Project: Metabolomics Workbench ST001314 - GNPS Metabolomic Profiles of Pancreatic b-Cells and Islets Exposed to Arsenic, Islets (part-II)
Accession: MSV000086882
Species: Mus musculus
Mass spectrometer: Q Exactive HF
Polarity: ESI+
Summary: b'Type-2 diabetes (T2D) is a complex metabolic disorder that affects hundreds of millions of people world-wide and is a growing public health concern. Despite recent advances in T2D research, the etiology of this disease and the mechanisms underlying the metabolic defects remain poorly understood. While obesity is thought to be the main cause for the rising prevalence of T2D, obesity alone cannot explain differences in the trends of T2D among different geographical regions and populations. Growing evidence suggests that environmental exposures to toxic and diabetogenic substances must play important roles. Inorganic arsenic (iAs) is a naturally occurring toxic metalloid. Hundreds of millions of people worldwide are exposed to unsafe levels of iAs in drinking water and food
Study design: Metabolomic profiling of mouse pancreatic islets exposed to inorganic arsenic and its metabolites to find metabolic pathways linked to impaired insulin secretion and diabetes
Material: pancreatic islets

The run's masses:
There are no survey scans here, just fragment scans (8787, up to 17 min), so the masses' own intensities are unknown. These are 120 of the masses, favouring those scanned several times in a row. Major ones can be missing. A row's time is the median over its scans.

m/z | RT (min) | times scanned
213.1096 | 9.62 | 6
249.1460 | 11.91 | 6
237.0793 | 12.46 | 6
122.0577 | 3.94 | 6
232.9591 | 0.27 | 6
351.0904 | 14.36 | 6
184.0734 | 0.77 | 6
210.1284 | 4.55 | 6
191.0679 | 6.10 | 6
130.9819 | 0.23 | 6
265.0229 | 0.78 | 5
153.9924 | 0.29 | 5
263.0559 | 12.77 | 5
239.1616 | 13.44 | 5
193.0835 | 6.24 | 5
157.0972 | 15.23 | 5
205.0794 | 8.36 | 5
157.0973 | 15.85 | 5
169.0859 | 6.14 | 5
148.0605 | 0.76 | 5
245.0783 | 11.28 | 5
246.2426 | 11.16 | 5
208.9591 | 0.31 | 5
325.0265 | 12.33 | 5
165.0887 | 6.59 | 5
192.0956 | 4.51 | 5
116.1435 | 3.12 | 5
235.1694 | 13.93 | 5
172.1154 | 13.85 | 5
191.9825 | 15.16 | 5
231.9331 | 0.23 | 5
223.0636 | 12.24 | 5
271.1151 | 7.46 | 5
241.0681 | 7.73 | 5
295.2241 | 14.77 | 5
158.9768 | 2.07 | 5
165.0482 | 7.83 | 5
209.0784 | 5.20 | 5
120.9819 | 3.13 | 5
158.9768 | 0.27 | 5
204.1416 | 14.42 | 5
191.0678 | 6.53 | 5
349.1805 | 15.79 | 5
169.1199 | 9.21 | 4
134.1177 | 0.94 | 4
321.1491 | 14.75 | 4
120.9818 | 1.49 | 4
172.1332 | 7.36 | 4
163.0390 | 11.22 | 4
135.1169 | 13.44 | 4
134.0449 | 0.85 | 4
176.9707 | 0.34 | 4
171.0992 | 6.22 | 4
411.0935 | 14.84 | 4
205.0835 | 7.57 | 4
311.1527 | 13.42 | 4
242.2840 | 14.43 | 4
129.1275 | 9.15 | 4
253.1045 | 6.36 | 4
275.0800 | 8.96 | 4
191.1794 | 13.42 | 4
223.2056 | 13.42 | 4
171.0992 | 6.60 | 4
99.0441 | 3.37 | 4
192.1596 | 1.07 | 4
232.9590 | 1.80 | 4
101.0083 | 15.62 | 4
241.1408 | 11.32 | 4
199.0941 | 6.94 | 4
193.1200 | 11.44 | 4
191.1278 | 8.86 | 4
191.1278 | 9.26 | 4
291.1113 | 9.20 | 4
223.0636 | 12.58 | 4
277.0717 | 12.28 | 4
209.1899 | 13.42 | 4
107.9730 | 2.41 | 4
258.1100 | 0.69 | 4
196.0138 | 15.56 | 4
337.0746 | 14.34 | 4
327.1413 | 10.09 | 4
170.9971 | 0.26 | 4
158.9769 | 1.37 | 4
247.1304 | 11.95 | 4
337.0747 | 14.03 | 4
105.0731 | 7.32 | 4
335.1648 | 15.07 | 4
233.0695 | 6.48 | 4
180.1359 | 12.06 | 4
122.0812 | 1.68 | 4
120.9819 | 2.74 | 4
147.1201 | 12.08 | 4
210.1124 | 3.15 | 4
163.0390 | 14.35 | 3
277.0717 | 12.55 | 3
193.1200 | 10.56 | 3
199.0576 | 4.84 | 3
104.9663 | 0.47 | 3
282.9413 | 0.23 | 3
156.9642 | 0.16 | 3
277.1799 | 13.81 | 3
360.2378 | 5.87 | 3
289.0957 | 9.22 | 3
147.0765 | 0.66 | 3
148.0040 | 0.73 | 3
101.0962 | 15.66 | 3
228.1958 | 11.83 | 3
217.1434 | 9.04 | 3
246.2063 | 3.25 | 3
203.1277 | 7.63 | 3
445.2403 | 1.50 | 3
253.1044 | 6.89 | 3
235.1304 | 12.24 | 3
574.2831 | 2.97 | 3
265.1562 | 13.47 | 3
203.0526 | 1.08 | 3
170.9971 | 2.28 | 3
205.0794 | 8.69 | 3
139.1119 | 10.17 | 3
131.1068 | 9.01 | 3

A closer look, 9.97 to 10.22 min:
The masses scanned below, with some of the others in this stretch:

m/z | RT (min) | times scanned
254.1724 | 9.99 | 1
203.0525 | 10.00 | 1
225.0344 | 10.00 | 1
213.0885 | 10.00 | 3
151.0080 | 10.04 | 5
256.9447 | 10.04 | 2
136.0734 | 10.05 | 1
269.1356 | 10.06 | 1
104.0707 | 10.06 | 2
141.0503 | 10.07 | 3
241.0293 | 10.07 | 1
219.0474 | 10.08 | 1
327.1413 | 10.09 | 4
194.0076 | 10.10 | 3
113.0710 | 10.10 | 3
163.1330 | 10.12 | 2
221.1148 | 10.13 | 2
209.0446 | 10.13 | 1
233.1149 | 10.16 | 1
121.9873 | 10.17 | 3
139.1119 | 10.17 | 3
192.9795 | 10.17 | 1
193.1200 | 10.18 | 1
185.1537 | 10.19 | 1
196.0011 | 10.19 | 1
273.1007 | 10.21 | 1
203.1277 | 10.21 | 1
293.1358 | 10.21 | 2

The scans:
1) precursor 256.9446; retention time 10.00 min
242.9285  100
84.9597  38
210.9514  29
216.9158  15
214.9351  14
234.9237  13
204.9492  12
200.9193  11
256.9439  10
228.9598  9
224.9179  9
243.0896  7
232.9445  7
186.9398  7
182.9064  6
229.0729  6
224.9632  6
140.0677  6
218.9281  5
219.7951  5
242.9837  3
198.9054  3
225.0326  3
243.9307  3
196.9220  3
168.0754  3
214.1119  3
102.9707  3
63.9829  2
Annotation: Reads as inorganic or metal-containing ion.

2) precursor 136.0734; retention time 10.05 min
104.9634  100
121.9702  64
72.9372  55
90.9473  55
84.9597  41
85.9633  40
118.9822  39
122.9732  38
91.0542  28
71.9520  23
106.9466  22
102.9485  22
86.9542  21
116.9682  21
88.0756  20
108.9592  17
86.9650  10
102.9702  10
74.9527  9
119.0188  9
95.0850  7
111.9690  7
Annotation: Reads as inorganic or metal-containing ion.

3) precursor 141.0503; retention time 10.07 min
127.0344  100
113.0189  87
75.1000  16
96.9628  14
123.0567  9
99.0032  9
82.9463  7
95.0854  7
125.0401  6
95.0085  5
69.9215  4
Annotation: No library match. No formula scored well. Neutral losses: C2H4 to 113.0189.

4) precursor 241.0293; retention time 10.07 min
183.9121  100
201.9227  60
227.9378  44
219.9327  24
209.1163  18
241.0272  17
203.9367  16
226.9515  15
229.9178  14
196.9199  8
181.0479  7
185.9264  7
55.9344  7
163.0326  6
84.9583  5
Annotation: Composition C12H10NaO2S+; not identified further. Another ion of the same compound would help confirm this. Much of the strong signal is not assigned to this ion.

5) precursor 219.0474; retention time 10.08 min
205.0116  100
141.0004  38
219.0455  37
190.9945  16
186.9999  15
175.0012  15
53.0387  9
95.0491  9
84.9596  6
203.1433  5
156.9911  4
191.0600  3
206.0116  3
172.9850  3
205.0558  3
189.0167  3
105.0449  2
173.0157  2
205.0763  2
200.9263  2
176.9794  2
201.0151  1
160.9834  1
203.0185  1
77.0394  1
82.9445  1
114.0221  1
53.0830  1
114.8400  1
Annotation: Composition C12H11O2S+; not identified further. Much of the strong signal is not assigned to this ion.

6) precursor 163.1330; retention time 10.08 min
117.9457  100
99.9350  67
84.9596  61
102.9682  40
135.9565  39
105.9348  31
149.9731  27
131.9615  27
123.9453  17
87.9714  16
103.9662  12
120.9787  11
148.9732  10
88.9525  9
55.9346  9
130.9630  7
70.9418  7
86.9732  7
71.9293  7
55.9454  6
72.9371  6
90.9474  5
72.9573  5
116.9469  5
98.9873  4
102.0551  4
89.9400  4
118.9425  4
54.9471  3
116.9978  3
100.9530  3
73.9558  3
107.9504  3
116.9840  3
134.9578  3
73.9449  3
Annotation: Reads as inorganic or metal-containing ion.

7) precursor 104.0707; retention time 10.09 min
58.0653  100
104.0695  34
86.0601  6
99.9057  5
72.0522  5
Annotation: Ion C4H10NO2+, likely [M+H]+ of C4H9NO2; structure open.
Peak formulas, by exact mass: 104.0695: C4H10NO2+ (precursor); 86.0601: C4H8NO+ loss of H2O; 58.0653: C3H8N+ loss of CH2O2
Candidates for C4H9NO2 [M+H]+, with the chance of each: 3-amino-1-hydroxybutan-2-one, CC(N)C(=O)CO (0.14); N-Ethylglycine, CCNCC(=O)O (0.05); Dimethylglycine, CN(C)CC(=O)O (0.05); other (0.76)

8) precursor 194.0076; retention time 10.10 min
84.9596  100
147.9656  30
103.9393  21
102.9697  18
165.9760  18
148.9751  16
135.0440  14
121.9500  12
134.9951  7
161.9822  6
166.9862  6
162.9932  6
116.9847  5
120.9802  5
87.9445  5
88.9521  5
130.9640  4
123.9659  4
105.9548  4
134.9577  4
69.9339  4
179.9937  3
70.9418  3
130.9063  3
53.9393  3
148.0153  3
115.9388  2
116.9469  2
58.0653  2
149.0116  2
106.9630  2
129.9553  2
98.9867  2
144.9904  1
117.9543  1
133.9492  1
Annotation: Reads as inorganic or metal-containing ion.

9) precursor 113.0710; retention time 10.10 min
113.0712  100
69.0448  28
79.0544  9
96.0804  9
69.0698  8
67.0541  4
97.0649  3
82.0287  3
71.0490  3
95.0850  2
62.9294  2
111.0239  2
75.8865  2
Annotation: Ion C5H9N2O+, likely [M+H]+ of C5H8N2O; structure open.

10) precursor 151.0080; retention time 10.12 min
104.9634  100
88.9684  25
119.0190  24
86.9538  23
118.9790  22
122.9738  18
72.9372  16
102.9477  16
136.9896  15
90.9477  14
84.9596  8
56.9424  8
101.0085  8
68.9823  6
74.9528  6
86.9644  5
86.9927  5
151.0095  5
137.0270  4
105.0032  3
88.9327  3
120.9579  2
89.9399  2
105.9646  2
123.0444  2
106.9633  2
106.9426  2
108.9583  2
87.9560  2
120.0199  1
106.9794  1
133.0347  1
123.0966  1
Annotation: Reads as inorganic or metal-containing ion.

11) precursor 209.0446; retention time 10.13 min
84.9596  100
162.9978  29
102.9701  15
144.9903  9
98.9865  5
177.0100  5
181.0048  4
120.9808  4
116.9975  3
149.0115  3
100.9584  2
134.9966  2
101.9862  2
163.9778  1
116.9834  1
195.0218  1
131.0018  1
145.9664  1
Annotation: Likely calcium adduct ion: CaC5H12N3O2Na+.

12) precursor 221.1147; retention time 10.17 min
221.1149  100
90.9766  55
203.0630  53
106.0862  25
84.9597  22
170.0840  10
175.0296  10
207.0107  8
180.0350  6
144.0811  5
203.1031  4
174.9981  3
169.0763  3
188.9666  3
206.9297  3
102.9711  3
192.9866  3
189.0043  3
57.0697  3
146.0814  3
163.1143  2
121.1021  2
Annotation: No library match. No formula scored well.

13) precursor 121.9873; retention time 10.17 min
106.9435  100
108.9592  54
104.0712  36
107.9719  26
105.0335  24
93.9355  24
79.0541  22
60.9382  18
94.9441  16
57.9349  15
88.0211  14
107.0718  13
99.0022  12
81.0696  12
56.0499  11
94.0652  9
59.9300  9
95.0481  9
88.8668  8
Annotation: Reads as inorganic or metal-containing ion. A better scan would help confirm this.

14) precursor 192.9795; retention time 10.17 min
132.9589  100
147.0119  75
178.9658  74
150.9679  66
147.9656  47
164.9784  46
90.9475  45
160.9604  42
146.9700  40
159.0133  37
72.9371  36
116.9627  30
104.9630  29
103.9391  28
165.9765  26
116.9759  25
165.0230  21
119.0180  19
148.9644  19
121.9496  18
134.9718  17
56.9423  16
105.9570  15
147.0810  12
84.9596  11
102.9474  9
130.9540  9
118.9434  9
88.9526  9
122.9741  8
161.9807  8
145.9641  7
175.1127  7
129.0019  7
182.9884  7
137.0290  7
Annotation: Reads as inorganic or metal-containing ion.

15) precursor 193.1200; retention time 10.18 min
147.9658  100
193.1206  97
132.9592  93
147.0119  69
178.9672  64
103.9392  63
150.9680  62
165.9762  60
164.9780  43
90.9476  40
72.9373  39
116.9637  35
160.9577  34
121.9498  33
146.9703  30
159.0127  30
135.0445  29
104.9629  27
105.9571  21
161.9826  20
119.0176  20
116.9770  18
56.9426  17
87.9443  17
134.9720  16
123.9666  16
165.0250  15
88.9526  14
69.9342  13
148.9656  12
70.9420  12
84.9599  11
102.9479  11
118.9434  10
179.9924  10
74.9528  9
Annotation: Reads as inorganic or metal-containing ion.

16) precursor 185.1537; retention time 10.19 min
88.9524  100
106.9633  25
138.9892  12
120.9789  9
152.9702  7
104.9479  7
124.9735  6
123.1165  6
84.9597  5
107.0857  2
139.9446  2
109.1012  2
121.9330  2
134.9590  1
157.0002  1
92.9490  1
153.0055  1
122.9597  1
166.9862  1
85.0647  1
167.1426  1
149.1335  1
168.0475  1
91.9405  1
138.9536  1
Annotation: Ion formula probably C11H21O2+. Much of the strong signal is not assigned to this ion.

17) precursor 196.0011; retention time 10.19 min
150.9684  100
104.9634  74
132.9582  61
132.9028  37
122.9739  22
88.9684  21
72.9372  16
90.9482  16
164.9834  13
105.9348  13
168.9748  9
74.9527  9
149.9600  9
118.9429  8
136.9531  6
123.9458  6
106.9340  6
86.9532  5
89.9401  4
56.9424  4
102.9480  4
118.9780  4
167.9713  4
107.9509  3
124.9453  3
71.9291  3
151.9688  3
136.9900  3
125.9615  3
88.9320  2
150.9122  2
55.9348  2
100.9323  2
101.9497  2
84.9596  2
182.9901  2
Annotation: Reads as inorganic or metal-containing ion.

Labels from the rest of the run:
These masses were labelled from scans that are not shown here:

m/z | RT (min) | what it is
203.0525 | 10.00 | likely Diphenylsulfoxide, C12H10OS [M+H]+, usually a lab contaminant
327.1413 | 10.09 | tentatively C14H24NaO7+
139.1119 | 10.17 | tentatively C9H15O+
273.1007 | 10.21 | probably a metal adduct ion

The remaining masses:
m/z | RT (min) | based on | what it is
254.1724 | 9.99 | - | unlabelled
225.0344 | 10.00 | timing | probably [M+Na]+ of the molecule that gives 203.0525 (likely Diphenylsulfoxide), usually a lab contaminant
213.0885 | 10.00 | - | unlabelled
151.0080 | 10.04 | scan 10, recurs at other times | probably an inorganic or metal-containing ion (perhaps background, or a peak's tail)
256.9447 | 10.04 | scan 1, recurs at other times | probably an inorganic or metal-containing ion (perhaps background, or a peak's tail)
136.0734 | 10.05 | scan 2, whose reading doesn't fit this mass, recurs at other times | unlabelled (perhaps background, or a peak's tail)
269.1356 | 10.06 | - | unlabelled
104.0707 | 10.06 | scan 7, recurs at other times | probably C4H9NO2 [M+H]+ (perhaps background, or a peak's tail)
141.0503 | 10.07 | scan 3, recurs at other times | unlabelled (perhaps background, or a peak's tail)
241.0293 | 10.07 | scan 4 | probably C12H10NaO2S+ (the spectrum may be mixed)
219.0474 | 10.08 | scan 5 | probably C12H11O2S+ (the spectrum may be mixed)
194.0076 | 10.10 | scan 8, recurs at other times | probably an inorganic or metal-containing ion (perhaps background, or a peak's tail)
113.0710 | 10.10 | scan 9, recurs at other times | probably C5H8N2O [M+H]+ (perhaps background, or a peak's tail)
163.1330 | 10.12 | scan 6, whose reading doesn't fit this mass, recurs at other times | unlabelled (perhaps background, or a peak's tail)
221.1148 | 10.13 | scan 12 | unlabelled
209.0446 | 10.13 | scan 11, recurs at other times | probably a calcium adduct ion (perhaps background, or a peak's tail)
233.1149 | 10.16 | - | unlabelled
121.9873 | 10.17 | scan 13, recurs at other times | probably an inorganic or metal-containing ion (perhaps background, or a peak's tail)
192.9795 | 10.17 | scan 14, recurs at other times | probably an inorganic or metal-containing ion (perhaps background, or a peak's tail)
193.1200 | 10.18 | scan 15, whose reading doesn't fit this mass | unlabelled
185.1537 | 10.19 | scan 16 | tentatively C11H21O2+ (the spectrum may be mixed)
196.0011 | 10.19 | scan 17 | probably an inorganic or metal-containing ion
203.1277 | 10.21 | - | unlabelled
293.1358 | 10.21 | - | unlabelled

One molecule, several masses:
- At 10.00 min, 2 masses probably come from one molecule, likely Diphenylsulfoxide (C12H10OS), usually a lab contaminant: 203.0525 [M+H]+ and 225.0344 [M+Na]+.